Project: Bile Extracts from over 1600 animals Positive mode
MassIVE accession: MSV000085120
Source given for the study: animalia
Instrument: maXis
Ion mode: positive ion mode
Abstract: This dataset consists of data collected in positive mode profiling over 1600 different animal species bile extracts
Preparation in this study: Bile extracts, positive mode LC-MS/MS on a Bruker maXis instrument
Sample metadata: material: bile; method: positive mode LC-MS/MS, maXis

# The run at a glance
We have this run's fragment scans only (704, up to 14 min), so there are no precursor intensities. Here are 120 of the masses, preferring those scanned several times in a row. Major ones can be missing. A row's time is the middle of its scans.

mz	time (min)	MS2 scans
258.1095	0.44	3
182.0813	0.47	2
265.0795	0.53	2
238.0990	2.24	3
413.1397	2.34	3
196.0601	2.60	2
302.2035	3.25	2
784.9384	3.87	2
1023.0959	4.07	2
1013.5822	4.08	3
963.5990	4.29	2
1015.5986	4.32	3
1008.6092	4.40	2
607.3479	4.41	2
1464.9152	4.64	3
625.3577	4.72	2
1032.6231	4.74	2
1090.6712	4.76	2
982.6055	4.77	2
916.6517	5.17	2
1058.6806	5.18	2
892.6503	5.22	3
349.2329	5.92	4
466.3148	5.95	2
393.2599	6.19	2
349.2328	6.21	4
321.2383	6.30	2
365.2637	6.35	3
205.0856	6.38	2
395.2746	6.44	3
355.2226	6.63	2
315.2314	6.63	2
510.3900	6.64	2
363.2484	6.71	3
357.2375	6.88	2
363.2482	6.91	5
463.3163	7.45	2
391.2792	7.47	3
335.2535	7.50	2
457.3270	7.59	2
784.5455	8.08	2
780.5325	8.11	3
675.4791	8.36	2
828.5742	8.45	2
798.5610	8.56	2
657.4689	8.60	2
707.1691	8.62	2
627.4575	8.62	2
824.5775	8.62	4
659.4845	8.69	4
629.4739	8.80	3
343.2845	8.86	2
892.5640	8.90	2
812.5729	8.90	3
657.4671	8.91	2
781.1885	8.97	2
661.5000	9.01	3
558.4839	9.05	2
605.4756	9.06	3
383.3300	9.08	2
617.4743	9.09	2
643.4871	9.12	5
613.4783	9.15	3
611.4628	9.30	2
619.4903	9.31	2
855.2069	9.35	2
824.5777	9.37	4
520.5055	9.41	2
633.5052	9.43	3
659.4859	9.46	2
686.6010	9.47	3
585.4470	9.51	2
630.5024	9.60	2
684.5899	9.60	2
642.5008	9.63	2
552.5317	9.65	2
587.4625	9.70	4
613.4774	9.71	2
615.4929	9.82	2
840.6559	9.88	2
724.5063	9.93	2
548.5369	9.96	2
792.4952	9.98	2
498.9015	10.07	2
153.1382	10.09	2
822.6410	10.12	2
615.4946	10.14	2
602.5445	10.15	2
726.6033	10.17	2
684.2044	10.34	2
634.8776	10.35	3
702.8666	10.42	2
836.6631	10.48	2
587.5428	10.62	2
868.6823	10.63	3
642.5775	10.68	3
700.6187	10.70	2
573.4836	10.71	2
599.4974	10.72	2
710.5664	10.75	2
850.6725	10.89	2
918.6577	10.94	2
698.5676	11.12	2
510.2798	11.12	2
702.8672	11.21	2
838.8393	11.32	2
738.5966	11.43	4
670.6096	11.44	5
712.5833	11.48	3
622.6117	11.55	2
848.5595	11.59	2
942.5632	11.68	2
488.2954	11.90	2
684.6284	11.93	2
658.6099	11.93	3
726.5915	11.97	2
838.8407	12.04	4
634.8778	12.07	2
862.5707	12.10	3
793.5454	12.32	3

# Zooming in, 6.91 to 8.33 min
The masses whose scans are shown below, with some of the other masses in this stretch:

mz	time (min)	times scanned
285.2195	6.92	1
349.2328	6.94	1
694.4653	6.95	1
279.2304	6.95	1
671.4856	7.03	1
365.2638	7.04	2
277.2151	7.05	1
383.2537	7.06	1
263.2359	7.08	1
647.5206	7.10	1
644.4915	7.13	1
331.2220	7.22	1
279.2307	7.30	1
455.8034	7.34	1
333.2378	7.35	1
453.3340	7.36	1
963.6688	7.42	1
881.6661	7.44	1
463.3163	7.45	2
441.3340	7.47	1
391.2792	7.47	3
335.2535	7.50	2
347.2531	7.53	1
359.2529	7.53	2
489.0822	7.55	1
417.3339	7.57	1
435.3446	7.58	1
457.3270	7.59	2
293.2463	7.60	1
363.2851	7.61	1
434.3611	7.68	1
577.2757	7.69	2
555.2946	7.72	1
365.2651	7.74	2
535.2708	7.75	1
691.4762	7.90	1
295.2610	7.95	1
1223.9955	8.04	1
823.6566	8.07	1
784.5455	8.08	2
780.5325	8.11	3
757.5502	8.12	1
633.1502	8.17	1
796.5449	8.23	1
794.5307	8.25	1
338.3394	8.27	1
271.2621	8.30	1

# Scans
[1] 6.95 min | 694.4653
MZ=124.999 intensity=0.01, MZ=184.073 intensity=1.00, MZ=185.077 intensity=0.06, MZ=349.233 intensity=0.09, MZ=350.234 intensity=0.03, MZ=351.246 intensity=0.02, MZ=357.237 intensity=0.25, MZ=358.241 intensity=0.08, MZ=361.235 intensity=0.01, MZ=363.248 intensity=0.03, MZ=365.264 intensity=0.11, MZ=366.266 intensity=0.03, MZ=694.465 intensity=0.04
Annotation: Likely the lipid PC 27:1;O2 (C35H68NO10P, [M+H]+).
Peaks:
m/z 184.073 C5H15NO4P+
m/z 357.237 C16H38O6P+
m/z 694.465 C35H69NO10P+ precursor

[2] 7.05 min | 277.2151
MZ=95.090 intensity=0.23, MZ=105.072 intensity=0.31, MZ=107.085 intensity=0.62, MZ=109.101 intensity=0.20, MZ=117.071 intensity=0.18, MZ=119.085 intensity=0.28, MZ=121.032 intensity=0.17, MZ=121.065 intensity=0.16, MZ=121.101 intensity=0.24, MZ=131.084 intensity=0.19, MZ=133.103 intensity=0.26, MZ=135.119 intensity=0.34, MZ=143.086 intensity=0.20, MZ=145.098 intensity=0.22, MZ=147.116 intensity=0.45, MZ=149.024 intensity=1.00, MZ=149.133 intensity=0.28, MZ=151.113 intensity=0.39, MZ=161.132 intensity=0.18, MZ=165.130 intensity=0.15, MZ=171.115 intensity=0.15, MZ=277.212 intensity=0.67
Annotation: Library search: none. No confident formula. By mass alone: 149.133 C11H17+, 121.101 C9H13+, 119.085 C9H11+, 117.071 C9H9+, 109.101 C8H13+.

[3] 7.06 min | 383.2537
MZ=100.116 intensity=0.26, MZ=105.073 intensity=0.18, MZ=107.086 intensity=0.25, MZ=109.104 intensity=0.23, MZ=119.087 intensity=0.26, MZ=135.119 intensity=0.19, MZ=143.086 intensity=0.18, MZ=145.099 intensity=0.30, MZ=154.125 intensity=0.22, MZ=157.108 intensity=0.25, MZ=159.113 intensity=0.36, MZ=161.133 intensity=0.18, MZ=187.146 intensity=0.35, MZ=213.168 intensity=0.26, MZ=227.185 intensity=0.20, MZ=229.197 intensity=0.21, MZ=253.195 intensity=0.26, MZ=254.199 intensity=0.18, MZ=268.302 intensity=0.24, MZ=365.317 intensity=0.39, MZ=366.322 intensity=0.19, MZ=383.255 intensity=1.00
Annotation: Composition C25H35O3+; not identified further. This scan alone may not settle the call. Much of the strong signal is not assigned to this ion.

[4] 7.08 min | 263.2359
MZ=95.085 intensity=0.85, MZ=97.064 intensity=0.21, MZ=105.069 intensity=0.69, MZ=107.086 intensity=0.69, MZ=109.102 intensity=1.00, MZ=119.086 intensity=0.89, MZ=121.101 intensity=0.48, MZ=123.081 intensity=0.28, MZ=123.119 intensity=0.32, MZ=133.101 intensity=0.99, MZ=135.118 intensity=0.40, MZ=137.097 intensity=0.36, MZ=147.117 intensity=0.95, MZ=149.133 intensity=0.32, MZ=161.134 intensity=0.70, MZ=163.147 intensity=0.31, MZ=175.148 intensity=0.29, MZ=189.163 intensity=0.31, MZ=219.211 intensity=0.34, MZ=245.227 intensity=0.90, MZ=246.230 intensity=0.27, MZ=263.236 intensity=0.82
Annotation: Composition C18H31O+; not identified further. Likely class: Fatty Acyls.
Peaks:
m/z 95.085 C7H11+
m/z 97.064 C6H9O+
m/z 105.069 C8H9+
m/z 107.086 C8H11+
m/z 109.102 C8H13+
m/z 119.086 C9H11+
m/z 121.101 C9H13+
m/z 123.081 C8H11O+
m/z 133.101 C10H13+
m/z 135.118 C10H15+
m/z 137.097 C9H13O+
m/z 147.117 C11H15+
m/z 149.133 C11H17+
m/z 163.147 C12H19+
m/z 175.148 C13H19+ loss of C5H12O
m/z 189.163 C14H21+ loss of C4H10O
m/z 219.211 C16H27+ loss of C2H4O
m/z 245.227 C18H29+ loss of H2O
m/z 263.236 C18H31O+ precursor

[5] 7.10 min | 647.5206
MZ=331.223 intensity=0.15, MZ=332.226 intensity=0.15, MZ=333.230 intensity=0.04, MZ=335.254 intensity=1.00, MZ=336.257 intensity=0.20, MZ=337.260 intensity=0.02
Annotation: Composition C38H72NaO6+; not identified further. This scan alone may not settle the call.
Peaks:
m/z 331.223 C19H32NaO3+
m/z 335.254 C19H36NaO3+

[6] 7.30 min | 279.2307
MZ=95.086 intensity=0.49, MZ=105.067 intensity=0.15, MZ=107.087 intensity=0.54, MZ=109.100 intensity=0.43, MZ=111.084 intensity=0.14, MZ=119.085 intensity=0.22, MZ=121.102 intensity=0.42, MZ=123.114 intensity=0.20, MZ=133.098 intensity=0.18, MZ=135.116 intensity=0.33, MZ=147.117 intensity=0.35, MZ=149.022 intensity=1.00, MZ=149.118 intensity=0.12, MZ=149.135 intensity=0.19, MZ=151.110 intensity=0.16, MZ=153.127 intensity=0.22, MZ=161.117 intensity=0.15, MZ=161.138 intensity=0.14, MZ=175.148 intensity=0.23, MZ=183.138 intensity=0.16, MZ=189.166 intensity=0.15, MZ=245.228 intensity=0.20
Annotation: Composition C18H31O2+; not identified further.
Peaks:
m/z 95.086 C7H11+
m/z 107.087 C8H11+
m/z 109.100 C8H13+
m/z 119.085 C9H11+
m/z 121.102 C9H13+
m/z 135.116 C10H15+
m/z 147.117 C11H15+
m/z 153.127 C10H17O+
m/z 175.148 C13H19+
m/z 183.138 C11H19O2+ loss of C7H12

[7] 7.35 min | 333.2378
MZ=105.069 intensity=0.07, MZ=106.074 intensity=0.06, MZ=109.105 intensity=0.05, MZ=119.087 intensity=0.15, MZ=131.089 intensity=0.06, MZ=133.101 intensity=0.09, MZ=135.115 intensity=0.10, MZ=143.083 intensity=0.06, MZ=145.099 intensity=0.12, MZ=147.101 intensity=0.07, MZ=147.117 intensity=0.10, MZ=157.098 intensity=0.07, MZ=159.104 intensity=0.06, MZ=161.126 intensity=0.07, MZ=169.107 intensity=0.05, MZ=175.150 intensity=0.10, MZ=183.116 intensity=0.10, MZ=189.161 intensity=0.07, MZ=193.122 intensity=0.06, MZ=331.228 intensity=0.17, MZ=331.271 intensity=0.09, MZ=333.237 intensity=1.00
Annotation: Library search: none. No confident formula. By mass alone: 147.117 C11H15+, 133.101 C10H13+.

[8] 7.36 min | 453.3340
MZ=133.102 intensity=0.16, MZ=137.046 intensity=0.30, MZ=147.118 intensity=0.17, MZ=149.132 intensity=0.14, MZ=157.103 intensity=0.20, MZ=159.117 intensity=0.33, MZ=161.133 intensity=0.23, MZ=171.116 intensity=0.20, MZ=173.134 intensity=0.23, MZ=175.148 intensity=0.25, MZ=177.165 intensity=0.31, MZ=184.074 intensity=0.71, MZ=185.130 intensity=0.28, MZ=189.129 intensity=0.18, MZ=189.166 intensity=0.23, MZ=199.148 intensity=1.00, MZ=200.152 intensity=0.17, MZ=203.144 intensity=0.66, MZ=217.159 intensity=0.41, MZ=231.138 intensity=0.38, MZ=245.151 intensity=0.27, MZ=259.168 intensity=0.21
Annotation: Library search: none. No confident formula. By mass alone: 173.134 C13H17+, 161.133 C12H17+, 159.117 C12H15+, 147.118 C11H15+, 133.102 C10H13+.

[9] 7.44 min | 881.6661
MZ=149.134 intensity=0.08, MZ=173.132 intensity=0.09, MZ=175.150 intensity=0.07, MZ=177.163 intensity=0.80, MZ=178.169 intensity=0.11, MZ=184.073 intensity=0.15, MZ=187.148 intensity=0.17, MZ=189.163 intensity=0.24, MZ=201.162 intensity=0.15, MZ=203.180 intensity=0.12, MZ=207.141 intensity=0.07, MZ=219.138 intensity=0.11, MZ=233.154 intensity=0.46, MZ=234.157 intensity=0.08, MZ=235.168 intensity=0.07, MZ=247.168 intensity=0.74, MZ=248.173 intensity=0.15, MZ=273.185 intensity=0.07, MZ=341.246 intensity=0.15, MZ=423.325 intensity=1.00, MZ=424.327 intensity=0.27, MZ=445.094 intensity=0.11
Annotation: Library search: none. No confident formula. By mass alone: 173.132 C13H17+, 149.134 C11H17+.

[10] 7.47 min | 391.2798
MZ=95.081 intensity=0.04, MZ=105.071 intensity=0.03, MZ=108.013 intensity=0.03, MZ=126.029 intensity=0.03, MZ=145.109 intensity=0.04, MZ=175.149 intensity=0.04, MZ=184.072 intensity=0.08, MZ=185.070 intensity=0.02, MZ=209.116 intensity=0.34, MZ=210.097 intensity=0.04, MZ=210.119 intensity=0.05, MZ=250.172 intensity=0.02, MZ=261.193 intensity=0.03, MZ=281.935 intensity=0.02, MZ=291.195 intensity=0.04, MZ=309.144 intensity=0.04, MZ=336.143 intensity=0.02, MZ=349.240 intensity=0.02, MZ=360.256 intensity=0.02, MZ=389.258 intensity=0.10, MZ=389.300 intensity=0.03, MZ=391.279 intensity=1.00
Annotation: Tentative composition C22H40NaO4+.
Peaks:
m/z 175.149 C13H19+
m/z 291.195 C16H28NaO3+
m/z 391.279 C22H40NaO4+ precursor

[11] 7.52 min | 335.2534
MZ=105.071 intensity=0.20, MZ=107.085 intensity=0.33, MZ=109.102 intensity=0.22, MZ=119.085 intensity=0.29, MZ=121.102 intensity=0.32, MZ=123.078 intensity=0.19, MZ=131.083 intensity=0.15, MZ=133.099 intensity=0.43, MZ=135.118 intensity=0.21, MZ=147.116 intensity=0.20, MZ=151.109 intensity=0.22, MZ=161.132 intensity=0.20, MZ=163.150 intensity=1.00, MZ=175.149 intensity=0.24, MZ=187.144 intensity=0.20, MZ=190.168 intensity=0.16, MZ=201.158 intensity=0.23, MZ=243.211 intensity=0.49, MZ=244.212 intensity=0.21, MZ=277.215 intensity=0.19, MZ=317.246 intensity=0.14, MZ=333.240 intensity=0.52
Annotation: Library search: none. No confident formula. Losses from the precursor: H2O to 317.246. By mass alone: 161.132 C12H17+, 135.118 C10H15+, 121.102 C9H13+, 109.102 C8H13+, 107.085 C8H11+, 105.071 C8H9+.

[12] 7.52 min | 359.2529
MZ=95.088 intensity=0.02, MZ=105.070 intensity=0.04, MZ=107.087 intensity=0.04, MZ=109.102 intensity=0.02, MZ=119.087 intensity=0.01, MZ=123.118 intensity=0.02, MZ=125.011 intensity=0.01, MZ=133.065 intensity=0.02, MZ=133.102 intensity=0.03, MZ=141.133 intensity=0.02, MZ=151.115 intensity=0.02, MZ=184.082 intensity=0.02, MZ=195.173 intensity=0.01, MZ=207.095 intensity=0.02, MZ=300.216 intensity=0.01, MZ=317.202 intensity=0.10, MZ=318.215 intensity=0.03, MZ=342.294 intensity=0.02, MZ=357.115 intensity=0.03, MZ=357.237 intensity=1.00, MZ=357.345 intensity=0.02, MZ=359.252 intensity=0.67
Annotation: Tentative composition C21H36NaO3+. This scan alone may not settle the call.

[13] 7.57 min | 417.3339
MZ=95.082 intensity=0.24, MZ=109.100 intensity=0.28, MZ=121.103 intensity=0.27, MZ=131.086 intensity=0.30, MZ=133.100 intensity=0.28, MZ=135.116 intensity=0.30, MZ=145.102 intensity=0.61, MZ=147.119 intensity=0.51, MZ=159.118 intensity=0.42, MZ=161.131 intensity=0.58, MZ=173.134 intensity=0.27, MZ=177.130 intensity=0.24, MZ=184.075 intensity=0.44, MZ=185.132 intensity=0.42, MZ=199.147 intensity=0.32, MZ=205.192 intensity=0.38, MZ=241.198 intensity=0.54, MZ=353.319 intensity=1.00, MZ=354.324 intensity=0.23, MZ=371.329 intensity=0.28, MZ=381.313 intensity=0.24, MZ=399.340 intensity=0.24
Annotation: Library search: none. No confident formula. Losses from the precursor: 2 H2O to 381.313, CH2O2 to 371.329, CH2O2 + H2O to 353.319. By mass alone: 145.102 C11H13+, 131.086 C10H11+.

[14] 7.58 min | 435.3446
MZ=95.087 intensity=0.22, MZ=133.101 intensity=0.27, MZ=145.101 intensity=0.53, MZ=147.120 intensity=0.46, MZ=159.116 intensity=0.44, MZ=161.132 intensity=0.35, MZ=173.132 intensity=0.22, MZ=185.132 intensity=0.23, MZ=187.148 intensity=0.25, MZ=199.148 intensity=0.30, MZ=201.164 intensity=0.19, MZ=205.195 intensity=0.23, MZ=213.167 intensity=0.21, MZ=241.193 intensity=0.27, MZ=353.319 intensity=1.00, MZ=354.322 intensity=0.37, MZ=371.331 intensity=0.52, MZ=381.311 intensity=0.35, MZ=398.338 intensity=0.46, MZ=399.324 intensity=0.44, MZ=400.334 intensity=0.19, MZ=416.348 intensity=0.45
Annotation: Likely formula C27H46O4 ([M+H]+, ion C27H47O4+).
Peaks:
m/z 133.101 C10H13+
m/z 145.101 C11H13+
m/z 159.116 C12H15+
m/z 161.132 C12H17+
m/z 173.132 C13H17+
m/z 185.132 C14H17+
m/z 187.148 C14H19+
m/z 199.148 C15H19+
m/z 201.164 C15H21+
m/z 205.195 C15H25+
m/z 353.319 C26H41+
m/z 371.331 C26H43O+ loss of CH2O2 + H2O
m/z 399.324 C27H43O2+ loss of 2 H2O

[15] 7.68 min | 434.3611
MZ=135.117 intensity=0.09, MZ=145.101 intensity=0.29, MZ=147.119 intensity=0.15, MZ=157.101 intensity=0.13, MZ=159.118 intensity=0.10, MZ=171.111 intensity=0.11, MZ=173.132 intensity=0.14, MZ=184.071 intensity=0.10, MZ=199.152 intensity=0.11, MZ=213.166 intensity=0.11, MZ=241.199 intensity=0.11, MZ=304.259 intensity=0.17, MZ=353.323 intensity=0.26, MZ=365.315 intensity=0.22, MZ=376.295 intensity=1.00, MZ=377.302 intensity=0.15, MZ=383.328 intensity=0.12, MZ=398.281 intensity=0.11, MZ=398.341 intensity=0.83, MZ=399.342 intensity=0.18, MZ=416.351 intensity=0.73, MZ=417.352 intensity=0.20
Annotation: Composition C27H48NO3+; not identified further.
Possible structures for C27H47NO3 [M+H]+ (probability):
CC(C)CCCC(C)C1CCC2C3CC(=NO)C4(O)CC(O)CCC4(C)C3CCC12C (15%)
CC(C)CCCC(C)C1CCC2C3C(CCC12C)C1(C)CCC(O)CC1(O)C3C=NO (8%)
CC(C)CCCC(C)C1CCC2C3CC(=NO)C4C(O)C(O)CCC4(C)C3CCC12C (7%)
CC(C)CCCC(C)C1CCC2C3C(O)C(=NO)C4CC(O)CCC4(C)C3CCC12C (6%)
not listed (64%)
Peaks:
m/z 135.117 C10H15+
m/z 145.101 C11H13+
m/z 157.101 C12H13+
m/z 159.118 C12H15+
m/z 173.132 C13H17+
m/z 213.166 C16H21+
m/z 353.323 C26H41+
m/z 377.302 C24H41O3+ loss of C3H7N
m/z 398.341 C27H44NO+ loss of 2 H2O
m/z 416.351 C27H46NO2+ loss of H2O

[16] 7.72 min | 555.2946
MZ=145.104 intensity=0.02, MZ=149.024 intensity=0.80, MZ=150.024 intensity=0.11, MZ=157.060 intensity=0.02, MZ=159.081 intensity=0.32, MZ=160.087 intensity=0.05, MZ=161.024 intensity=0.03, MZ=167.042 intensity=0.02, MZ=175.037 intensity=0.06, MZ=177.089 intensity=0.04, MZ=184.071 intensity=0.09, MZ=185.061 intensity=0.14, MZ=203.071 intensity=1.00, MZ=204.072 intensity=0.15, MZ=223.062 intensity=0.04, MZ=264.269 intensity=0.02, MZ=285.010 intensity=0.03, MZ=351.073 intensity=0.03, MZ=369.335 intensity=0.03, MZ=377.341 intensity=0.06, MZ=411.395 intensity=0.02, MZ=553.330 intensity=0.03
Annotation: Tentative composition C27H48NaO8S+. This scan alone may not settle the call.
Peaks:
m/z 149.024 C8H5O3+
m/z 159.081 C11H11O+
m/z 175.037 C8H8NaO3+
m/z 223.062 C8H15O5S+

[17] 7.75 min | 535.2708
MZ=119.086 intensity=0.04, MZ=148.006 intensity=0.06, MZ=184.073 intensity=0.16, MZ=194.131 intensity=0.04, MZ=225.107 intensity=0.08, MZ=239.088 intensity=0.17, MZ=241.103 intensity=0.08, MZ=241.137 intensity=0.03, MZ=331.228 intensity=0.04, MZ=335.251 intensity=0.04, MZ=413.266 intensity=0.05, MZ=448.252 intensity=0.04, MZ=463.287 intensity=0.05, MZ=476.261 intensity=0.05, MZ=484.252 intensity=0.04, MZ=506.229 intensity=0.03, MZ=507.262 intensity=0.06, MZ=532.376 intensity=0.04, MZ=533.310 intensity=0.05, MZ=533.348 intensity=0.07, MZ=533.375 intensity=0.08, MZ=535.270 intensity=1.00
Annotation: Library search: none. No confident formula. By mass alone: 119.086 C9H11+.

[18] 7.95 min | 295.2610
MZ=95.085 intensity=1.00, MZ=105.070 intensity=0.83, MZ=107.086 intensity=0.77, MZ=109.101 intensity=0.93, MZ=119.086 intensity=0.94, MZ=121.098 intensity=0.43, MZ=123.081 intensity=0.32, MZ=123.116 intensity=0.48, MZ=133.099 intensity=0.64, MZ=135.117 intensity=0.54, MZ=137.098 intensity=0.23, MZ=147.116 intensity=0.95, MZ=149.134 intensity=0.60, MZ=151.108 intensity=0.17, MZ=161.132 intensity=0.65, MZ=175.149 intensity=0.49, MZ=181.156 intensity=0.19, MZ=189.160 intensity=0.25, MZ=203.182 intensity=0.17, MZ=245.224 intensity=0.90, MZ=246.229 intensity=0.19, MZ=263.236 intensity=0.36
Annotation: Likely formula C19H34O2 ([M+H]+, ion C19H35O2+). Likely class: Fatty Acyls.
Peaks:
m/z 95.085 C7H11+
m/z 105.070 C8H9+
m/z 107.086 C8H11+
m/z 109.101 C8H13+
m/z 119.086 C9H11+
m/z 123.081 C8H11O+
m/z 123.116 C9H15+
m/z 135.117 C10H15+
m/z 147.116 C11H15+
m/z 149.134 C11H17+
m/z 161.132 C12H17+
m/z 245.224 C18H29+
m/z 263.236 C18H31O+ loss of CH4O

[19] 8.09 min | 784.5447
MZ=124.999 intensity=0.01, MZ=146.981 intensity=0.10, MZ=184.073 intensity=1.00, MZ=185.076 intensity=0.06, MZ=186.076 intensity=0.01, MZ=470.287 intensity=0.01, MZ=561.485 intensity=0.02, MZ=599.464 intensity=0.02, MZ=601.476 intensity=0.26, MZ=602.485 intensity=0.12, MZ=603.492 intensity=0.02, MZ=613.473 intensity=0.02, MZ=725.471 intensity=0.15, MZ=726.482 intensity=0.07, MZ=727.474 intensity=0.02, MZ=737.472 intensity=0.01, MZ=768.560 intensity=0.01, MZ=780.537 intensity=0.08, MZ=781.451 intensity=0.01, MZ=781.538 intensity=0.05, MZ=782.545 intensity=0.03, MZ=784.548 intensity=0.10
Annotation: Tentative composition C43H79NO9P+.
Peaks:
m/z 184.073 C5H15NO4P+
m/z 601.476 C38H66O3P+
m/z 725.471 C40H70O9P+ loss of C3H9N

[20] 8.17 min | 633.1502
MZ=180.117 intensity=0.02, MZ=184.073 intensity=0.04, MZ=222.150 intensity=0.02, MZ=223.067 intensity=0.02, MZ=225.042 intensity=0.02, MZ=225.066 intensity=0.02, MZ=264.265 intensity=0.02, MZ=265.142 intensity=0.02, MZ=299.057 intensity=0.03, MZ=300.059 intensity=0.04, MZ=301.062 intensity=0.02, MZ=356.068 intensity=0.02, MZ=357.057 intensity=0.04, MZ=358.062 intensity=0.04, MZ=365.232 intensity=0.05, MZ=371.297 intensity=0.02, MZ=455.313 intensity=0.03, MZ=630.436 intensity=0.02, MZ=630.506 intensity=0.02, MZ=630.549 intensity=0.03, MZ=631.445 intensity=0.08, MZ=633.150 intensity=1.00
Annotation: Likely siloxane background ion. This scan alone may not settle the call.

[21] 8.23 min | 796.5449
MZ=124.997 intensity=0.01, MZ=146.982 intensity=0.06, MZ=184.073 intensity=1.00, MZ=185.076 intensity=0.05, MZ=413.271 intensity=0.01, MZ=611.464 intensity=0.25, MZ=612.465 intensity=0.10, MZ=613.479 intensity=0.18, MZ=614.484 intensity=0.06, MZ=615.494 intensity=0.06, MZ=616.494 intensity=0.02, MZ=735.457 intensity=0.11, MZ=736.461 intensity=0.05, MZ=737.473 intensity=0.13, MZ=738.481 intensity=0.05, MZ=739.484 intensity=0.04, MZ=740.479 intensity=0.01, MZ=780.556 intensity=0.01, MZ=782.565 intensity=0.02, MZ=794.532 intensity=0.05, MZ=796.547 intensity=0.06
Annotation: Tentative composition C42H80NNaO9P+.
Peaks:
m/z 146.982 C2H5NaO4P+
m/z 737.473 C39H71NaO9P+ loss of C3H9N
m/z 739.484 C39H73NaO9P+ loss of C3H7N
m/z 796.547 C42H80NNaO9P+ precursor

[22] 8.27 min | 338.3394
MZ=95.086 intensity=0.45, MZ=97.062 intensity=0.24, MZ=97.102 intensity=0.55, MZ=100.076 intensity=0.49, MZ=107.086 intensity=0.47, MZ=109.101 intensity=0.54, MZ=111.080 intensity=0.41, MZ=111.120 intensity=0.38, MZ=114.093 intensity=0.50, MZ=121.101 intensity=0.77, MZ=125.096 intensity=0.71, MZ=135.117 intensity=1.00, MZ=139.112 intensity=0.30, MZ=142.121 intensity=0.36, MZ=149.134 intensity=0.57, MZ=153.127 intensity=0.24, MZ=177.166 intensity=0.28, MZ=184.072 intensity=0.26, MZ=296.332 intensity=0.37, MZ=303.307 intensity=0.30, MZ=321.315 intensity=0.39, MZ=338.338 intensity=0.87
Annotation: A weak lead: FA 22:1 amide, C22H43NO, [M+H]+.
Peaks:
m/z 95.086 C7H11+
m/z 97.102 C7H13+
m/z 100.076 C5H10NO+
m/z 107.086 C8H11+
m/z 109.101 C8H13+
m/z 111.080 C7H11O+
m/z 114.093 C6H12NO+
m/z 121.101 C9H13+
m/z 125.096 C8H13O+
m/z 135.117 C10H15+
m/z 139.112 C9H15O+
m/z 153.127 C10H17O+
m/z 296.332 C20H42N+ loss of C2H2O
m/z 303.307 C22H39+ loss of H2O + NH3
m/z 321.315 C22H41O+ loss of NH3
m/z 338.338 C22H44NO+ precursor

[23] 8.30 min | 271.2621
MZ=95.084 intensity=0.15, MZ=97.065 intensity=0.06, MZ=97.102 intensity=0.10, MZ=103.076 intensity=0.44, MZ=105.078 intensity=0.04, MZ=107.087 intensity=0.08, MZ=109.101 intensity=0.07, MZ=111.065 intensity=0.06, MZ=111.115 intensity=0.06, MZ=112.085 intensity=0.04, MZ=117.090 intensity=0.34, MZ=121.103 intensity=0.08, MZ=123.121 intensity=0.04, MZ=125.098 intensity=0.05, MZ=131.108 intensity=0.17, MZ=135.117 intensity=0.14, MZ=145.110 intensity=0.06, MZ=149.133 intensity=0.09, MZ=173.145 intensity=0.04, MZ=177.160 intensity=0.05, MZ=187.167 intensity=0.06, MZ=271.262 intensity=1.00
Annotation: Tentatively Methyl hexadecanoate, CCCCCCCCCCCCCCCC(=O)OC or a related isomer (C17H34O2, [M+H]+). This scan alone may not settle the call.
Possible structures for C17H34O2 [M+H]+ (probability):
Methyl hexadecanoate, CCCCCCCCCCCCCCCC(=O)OC (25%)
not listed (75%)
Peaks:
m/z 97.065 C6H9O+
m/z 97.102 C7H13+
m/z 103.076 C5H11O2+
m/z 109.101 C8H13+
m/z 117.090 C6H13O2+
m/z 135.117 C10H15+
m/z 149.133 C11H17+
m/z 271.262 C17H35O2+ precursor

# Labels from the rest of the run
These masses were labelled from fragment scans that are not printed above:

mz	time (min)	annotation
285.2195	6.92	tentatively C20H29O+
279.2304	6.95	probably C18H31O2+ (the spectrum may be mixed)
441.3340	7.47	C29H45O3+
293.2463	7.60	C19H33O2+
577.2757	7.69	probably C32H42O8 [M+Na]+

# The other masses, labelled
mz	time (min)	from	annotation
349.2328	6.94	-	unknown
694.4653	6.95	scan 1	likely PC 27:1;O2, C35H68NO10P [M+H]+
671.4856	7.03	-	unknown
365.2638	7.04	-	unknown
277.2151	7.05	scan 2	unknown
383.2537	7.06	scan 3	probably C25H35O3+ (the spectrum may be mixed)
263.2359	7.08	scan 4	C18H31O+
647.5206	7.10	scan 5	probably C38H72NaO6+
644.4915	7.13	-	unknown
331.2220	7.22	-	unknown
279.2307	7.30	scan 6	C18H31O2+
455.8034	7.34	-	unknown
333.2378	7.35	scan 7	unknown
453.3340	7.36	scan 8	unknown
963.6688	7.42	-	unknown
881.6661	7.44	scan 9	unknown
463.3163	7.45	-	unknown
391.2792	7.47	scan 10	tentatively C22H40NaO4+
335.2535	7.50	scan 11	unknown
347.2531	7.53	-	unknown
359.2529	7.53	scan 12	tentatively C21H36NaO3+
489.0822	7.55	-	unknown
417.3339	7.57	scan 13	unknown
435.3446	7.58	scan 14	probably C27H46O4 [M+H]+
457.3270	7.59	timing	probably [M+Na]+ of the molecule that gives 435.3446 (C27H46O4)
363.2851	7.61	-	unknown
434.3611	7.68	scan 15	C27H48NO3+
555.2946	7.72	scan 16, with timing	tentatively C27H48NaO8S+, though it may just be [M+H]+ of the molecule that gives 577.2757 (C32H42O8)
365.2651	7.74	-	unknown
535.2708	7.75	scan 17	unknown
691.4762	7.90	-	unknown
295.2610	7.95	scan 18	probably C19H34O2 [M+H]+
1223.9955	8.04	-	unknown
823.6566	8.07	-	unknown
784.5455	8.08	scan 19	tentatively C43H79NO9P+
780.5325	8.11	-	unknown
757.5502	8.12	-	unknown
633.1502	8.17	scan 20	probably a siloxane background ion
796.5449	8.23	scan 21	tentatively C42H80NNaO9P+
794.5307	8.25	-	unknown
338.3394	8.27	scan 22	tentatively FA 22:1 amide, C22H43NO [M+H]+, usually a lab contaminant
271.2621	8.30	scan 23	tentatively Methyl hexadecanoate or an isomer, C17H34O2 [M+H]+

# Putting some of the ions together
- At 7.58 min, 2 masses probably come from one molecule, C27H46O4: 435.3446 [M+H]+ and 457.3270 [M+Na]+.